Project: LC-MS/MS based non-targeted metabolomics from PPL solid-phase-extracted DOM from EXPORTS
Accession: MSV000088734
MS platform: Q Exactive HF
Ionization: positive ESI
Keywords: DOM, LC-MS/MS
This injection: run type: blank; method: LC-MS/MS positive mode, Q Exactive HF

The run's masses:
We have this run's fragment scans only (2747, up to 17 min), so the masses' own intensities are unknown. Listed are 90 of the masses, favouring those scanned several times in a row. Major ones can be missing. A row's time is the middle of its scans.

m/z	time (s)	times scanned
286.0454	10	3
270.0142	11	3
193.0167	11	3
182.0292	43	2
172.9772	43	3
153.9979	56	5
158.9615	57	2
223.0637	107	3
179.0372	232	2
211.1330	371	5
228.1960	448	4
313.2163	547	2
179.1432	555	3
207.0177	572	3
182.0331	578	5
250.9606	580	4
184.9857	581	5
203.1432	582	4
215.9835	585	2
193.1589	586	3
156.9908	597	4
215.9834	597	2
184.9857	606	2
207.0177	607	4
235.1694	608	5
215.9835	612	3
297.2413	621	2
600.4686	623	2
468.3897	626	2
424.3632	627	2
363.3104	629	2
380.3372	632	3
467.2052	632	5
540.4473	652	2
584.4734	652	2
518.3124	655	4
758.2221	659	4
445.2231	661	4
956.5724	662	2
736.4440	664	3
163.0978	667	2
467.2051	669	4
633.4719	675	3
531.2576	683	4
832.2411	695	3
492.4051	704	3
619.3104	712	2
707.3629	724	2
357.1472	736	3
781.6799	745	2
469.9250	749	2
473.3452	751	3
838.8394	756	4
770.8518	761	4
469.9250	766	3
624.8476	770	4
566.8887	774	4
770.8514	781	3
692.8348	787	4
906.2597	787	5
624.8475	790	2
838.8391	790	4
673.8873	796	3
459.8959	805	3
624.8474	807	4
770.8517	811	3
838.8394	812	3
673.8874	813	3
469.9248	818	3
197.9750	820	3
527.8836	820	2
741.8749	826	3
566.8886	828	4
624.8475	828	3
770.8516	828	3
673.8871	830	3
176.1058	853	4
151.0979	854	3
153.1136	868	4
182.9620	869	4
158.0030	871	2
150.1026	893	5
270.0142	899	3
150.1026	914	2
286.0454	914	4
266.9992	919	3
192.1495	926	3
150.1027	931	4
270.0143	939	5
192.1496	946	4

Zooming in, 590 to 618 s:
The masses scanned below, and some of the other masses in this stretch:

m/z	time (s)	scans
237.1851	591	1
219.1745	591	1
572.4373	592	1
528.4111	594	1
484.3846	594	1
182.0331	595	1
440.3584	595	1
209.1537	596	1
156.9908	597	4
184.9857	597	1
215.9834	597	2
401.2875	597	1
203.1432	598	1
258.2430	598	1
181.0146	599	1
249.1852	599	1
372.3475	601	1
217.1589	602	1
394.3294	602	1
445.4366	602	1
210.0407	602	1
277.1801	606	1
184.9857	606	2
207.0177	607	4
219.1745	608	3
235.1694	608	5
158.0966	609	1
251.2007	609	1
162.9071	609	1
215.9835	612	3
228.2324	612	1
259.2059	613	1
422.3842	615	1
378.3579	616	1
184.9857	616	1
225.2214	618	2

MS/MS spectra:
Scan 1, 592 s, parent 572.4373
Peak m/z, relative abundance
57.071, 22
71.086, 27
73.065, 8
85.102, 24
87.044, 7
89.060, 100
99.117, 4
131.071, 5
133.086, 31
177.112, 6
Tentatively CCCCCCCCCCOCCOCCOCCOCCOCCOCCOCCOCCOCCO or a related isomer (C28H58O10, [M+NH4]+). Class: Organooxygen compounds.
Assigned peaks: m/z 57.071 C4H9+; m/z 71.086 C5H11+; m/z 73.065 C4H9O+; m/z 85.102 C6H13+; m/z 87.044 C4H7O2+; m/z 89.060 C4H9O2+; m/z 99.117 C7H15+; m/z 131.071 C6H11O3+; m/z 133.086 C6H13O3+; m/z 177.112 C8H17O4+

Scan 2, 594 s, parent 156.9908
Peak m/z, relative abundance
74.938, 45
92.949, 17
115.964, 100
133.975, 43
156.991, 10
Likely inorganic or metal-containing ion.

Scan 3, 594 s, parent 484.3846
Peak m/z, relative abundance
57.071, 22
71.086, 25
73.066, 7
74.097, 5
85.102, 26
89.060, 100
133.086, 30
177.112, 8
Tentatively CCCCCCCCCCOCCOCCOCCOCCOCCOCCOCCO or a related isomer (C24H50O8, [M+NH4]+). Class: Organooxygen compounds.
Assigned peaks: m/z 57.071 C4H9+; m/z 71.086 C5H11+; m/z 73.066 C4H9O+; m/z 85.102 C6H13+; m/z 89.060 C4H9O2+; m/z 133.086 C6H13O3+; m/z 177.112 C8H17O4+

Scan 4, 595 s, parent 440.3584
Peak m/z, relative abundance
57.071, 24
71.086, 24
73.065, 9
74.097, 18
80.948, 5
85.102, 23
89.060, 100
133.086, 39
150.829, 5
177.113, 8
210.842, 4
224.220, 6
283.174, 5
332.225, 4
Tentatively CCCCCCCCCCOCCOCCOCCOCCOCCOCCO or a related isomer (C22H46O7, [M+NH4]+). Class: Organooxygen compounds.
Assigned peaks: m/z 57.071 C4H9+; m/z 71.086 C5H11+; m/z 73.065 C4H9O+; m/z 85.102 C6H13+; m/z 89.060 C4H9O2+; m/z 133.086 C6H13O3+; m/z 177.113 C8H17O4+

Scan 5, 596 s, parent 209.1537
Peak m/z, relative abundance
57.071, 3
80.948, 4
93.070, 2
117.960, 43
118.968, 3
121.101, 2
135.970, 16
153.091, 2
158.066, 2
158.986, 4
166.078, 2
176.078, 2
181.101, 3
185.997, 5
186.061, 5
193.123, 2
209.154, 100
Tentative composition C13H21O2+. This scan alone may not settle the call.

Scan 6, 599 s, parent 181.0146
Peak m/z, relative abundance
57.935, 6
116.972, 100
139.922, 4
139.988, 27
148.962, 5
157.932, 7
Likely inorganic or metal-containing ion.

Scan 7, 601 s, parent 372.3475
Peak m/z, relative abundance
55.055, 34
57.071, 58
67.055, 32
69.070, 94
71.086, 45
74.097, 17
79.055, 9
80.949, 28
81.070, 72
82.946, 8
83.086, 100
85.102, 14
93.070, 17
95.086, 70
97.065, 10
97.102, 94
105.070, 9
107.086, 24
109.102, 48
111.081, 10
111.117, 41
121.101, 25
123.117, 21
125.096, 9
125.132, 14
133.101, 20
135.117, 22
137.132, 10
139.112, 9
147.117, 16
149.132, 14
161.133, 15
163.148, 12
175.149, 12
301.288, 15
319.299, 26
The ion is C22H46NO3+.
Assigned peaks: m/z 55.055 C4H7+; m/z 57.071 C4H9+; m/z 67.055 C5H7+; m/z 69.070 C5H9+; m/z 71.086 C5H11+; m/z 79.055 C6H7+; m/z 81.070 C6H9+; m/z 83.086 C6H11+; m/z 85.102 C6H13+; m/z 93.070 C7H9+; m/z 95.086 C7H11+; m/z 97.065 C6H9O+; m/z 97.102 C7H13+; m/z 105.070 C8H9+; m/z 107.086 C8H11+; m/z 109.102 C8H13+; m/z 111.081 C7H11O+; m/z 111.117 C8H15+; m/z 121.101 C9H13+; m/z 123.117 C9H15+; m/z 125.096 C8H13O+; m/z 125.132 C9H17+; m/z 133.101 C10H13+; m/z 135.117 C10H15+; m/z 137.132 C10H17+; m/z 139.112 C9H15O+; m/z 147.117 C11H15+; m/z 149.132 C11H17+; m/z 161.133 C12H17+; m/z 163.148 C12H19+; m/z 175.149 C13H19+

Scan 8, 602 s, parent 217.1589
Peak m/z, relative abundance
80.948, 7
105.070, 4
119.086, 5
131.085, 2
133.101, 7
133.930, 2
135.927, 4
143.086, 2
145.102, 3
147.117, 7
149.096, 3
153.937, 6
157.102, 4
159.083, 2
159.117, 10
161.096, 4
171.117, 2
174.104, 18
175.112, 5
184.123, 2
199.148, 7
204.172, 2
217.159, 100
The ion is C15H21O+.
Assigned peaks: m/z 105.070 C8H9+; m/z 119.086 C9H11+ loss of C6H10O; m/z 131.085 C10H11+ loss of C5H10O; m/z 133.101 C10H13+ loss of C5H8O; m/z 143.086 C11H11+ loss of C4H10O; m/z 145.102 C11H13+ loss of C4H8O; m/z 147.117 C11H15+ loss of C4H6O; m/z 149.096 C10H13O+ loss of C5H8; m/z 157.102 C12H13+ loss of C3H8O; m/z 159.117 C12H15+ loss of C3H6O; m/z 161.096 C11H13O+ loss of C4H8; m/z 171.117 C13H15+ loss of C2H6O; m/z 174.104 C12H14O+•; m/z 175.112 C12H15O+ loss of C3H6; m/z 199.148 C15H19+ loss of H2O; m/z 217.159 C15H21O+ (precursor)

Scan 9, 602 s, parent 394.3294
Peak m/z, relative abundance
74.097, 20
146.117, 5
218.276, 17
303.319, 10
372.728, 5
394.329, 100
The ion is C22H45NNaO3+. This ion alone may not settle the call.

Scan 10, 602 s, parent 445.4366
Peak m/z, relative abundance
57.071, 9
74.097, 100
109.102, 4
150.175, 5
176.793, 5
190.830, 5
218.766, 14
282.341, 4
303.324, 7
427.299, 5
Tentative formulas, best first: C26H57N2O3+, score 0.59. If right, neutral C26H56N2O3, [M+H]+. If C26H57N2O3+: assigned ions: 109.102 C8H13+, 74.097 C4H12N+, 57.071 C4H9+.

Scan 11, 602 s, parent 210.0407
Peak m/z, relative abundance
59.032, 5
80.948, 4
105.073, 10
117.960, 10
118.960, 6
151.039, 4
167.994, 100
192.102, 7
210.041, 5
Tentative formulas, best first: C10H12NS2+, score 0.17. Mass differences fit C3H6 to 167.994.

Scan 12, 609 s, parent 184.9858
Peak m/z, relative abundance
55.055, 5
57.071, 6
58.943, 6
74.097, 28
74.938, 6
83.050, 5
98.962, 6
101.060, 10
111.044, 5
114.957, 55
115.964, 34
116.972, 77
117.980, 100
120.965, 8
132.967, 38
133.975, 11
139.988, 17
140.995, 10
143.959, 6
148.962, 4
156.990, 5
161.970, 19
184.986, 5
Likely inorganic or metal-containing ion.

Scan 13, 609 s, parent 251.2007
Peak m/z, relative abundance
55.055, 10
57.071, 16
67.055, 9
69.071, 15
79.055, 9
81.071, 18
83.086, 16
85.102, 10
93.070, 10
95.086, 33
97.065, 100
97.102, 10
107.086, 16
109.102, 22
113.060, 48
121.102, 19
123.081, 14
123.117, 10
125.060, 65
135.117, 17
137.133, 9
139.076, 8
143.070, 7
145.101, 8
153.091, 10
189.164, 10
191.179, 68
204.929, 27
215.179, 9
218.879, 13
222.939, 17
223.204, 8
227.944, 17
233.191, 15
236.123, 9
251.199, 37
The ion is C16H27O2+.
Assigned peaks: m/z 55.055 C4H7+; m/z 57.071 C4H9+; m/z 67.055 C5H7+; m/z 69.071 C5H9+; m/z 79.055 C6H7+; m/z 81.071 C6H9+; m/z 83.086 C6H11+; m/z 85.102 C6H13+; m/z 93.070 C7H9+; m/z 95.086 C7H11+; m/z 97.065 C6H9O+; m/z 97.102 C7H13+; m/z 107.086 C8H11+; m/z 109.102 C8H13+; m/z 113.060 C6H9O2+; m/z 121.102 C9H13+; m/z 123.081 C8H11O+; m/z 123.117 C9H15+; m/z 125.060 C7H9O2+; m/z 135.117 C10H15+; m/z 137.133 C10H17+; m/z 139.076 C8H11O2+; m/z 153.091 C9H13O2+ loss of C7H14; m/z 189.164 C14H21+ loss of C2H6O2; m/z 191.179 C14H23+ loss of C2H4O2; m/z 233.191 C16H25O+ loss of H2O; m/z 251.199 C16H27O2+ (precursor)

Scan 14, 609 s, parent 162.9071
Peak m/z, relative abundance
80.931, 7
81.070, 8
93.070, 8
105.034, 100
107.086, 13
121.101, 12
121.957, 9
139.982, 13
Unassigned.

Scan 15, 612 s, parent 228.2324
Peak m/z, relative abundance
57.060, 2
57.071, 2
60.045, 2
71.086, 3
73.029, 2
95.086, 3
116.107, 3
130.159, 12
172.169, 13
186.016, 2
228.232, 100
Ion C14H30NO+, likely [M+H]+ of C14H29NO; structure open. Class: Fatty Acyls.
Assigned peaks: m/z 57.071 C4H9+; m/z 60.045 C2H6NO+; m/z 71.086 C5H11+; m/z 95.086 C7H11+; m/z 116.107 C6H14NO+; m/z 130.159 C8H20N+ loss of C6H10O; m/z 172.169 C10H22NO+ loss of C4H8; m/z 228.232 C14H30NO+ (precursor)

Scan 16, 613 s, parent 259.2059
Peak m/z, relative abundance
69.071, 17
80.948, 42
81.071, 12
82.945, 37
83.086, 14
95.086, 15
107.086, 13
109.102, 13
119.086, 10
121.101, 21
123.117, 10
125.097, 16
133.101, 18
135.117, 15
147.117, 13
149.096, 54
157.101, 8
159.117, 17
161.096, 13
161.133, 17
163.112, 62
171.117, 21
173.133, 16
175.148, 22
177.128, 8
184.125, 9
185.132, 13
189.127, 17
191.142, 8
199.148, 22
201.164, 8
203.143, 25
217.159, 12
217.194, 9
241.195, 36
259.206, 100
The ion is C18H27O+.
Assigned peaks: m/z 69.071 C5H9+; m/z 81.071 C6H9+; m/z 83.086 C6H11+; m/z 95.086 C7H11+; m/z 107.086 C8H11+; m/z 109.102 C8H13+; m/z 119.086 C9H11+; m/z 121.101 C9H13+; m/z 123.117 C9H15+; m/z 125.097 C8H13O+; m/z 133.101 C10H13+; m/z 135.117 C10H15+; m/z 147.117 C11H15+; m/z 149.096 C10H13O+; m/z 157.101 C12H13+; m/z 159.117 C12H15+; m/z 161.096 C11H13O+ loss of C7H14; m/z 161.133 C12H17+ loss of C6H10O; m/z 163.112 C11H15O+ loss of C7H12; m/z 171.117 C13H15+ loss of C5H12O; m/z 173.133 C13H17+ loss of C5H10O; m/z 175.148 C13H19+ loss of C5H8O; m/z 177.128 C12H17O+ loss of C6H10; m/z 184.125 C14H16+•; m/z 201.164 C15H21+ loss of C3H6O; m/z 203.143 C14H19O+ loss of C4H8; m/z 217.159 C15H21O+ loss of C3H6; m/z 259.206 C18H27O+ (precursor)

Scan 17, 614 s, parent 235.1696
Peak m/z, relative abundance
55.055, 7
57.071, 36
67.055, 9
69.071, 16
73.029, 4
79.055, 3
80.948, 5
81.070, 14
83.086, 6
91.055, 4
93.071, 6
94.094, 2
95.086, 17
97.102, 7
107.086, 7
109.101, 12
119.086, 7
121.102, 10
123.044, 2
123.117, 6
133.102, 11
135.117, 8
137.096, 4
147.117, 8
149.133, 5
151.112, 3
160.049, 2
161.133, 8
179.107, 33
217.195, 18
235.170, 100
Ion C15H23O2+, likely [M+H]+ of C15H22O2; structure open.
Assigned peaks: m/z 55.055 C4H7+; m/z 57.071 C4H9+; m/z 67.055 C5H7+; m/z 69.071 C5H9+; m/z 73.029 C3H5O2+; m/z 79.055 C6H7+; m/z 81.070 C6H9+; m/z 83.086 C6H11+; m/z 91.055 C7H7+; m/z 93.071 C7H9+; m/z 95.086 C7H11+; m/z 97.102 C7H13+; m/z 107.086 C8H11+; m/z 109.101 C8H13+; m/z 119.086 C9H11+; m/z 121.102 C9H13+; m/z 123.044 C7H7O2+; m/z 123.117 C9H15+; m/z 133.102 C10H13+; m/z 135.117 C10H15+; m/z 137.096 C9H13O+ loss of C6H10O; m/z 147.117 C11H15+ loss of C4H8O2; m/z 149.133 C11H17+ loss of C4H6O2; m/z 151.112 C10H15O+ loss of C5H8O; m/z 161.133 C12H17+ loss of C3H6O2; m/z 179.107 C11H15O2+ loss of C4H8; m/z 235.170 C15H23O2+ (precursor)
Chance of each structure for C15H22O2 [M+H]+: 3,5-Ditert-butyl-4-hydroxybenzaldehyde, CC(C)(C)c1cc(C=O)cc(C(C)(C)C)c1O (0.22); 3,5-Di-tert-butylsalicylaldehyde, CC(C)(C)c1cc(C=O)c(O)c(C(C)(C)C)c1 (0.13); 3,5-Di-tert-butylbenzoic acid, CC(C)(C)c1cc(C(=O)O)cc(C(C)(C)C)c1 (0.04); other (0.61)

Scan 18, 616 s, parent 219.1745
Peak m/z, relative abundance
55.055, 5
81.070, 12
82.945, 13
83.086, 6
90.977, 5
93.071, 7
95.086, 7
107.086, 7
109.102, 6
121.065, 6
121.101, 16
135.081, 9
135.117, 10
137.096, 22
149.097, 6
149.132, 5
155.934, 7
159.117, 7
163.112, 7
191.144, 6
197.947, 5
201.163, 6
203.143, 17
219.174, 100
The ion is C15H23O+.
Assigned peaks: m/z 55.055 C4H7+; m/z 81.070 C6H9+; m/z 83.086 C6H11+; m/z 93.071 C7H9+; m/z 95.086 C7H11+; m/z 107.086 C8H11+; m/z 109.102 C8H13+; m/z 121.065 C8H9O+ loss of C7H14; m/z 121.101 C9H13+ loss of C6H10O; m/z 135.081 C9H11O+ loss of C6H12; m/z 135.117 C10H15+ loss of C5H8O; m/z 137.096 C9H13O+ loss of C6H10; m/z 149.097 C10H13O+ loss of C5H10; m/z 149.132 C11H17+ loss of C4H6O; m/z 159.117 C12H15+ loss of C3H8O; m/z 163.112 C11H15O+ loss of C4H8; m/z 191.144 C13H19O+ loss of C2H4; m/z 203.143 C14H19O+ loss of CH4; m/z 219.174 C15H23O+ (precursor)
Chance of each structure for C15H22O [M+H]+: Nootkatone, C=C(C)C1CCC2=CC(=O)CC(C)C2(C)C1 (0.26); 3-ethenyl-3-methyl-2,6-bis(prop-1-en-2-yl)cyclohexan-1-one, C=CC1(C)CCC(C(=C)C)C(=O)C1C(=C)C (0.04); other (0.70)

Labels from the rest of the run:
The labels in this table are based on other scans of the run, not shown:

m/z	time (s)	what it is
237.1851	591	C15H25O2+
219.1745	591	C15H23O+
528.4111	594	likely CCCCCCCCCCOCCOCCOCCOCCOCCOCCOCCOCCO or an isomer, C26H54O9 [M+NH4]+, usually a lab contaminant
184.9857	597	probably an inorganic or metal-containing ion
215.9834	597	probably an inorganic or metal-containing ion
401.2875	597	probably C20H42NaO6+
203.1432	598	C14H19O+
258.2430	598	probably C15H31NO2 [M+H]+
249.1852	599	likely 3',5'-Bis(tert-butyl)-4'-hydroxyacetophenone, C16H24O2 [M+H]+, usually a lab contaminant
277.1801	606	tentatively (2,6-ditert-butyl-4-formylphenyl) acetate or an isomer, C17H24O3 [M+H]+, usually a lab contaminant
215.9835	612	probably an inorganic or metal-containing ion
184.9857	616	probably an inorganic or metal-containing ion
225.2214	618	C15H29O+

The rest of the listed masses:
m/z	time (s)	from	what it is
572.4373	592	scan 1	tentatively CCCCCCCCCCOCCOCCOCCOCCOCCOCCOCCOCCOCCO or an isomer, C28H58O10 [M+NH4]+, usually a lab contaminant
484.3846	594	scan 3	tentatively CCCCCCCCCCOCCOCCOCCOCCOCCOCCOCCO or an isomer, C24H50O8 [M+NH4]+, usually a lab contaminant
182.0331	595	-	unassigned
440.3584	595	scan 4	tentatively CCCCCCCCCCOCCOCCOCCOCCOCCOCCO or an isomer, C22H46O7 [M+NH4]+, usually a lab contaminant
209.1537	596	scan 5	tentatively C13H21O2+
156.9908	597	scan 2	probably an inorganic or metal-containing ion
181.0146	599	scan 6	probably an inorganic or metal-containing ion
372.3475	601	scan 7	C22H46NO3+
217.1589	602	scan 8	C15H21O+
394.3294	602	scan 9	probably C22H45NNaO3+
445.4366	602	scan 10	unassigned
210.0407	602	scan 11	unassigned
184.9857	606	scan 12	probably an inorganic or metal-containing ion
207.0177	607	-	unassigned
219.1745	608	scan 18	C15H23O+
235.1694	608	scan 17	probably C15H22O2 [M+H]+
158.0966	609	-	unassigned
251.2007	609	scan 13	C16H27O2+
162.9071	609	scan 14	unassigned
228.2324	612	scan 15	probably C14H29NO [M+H]+
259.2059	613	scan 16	C18H27O+
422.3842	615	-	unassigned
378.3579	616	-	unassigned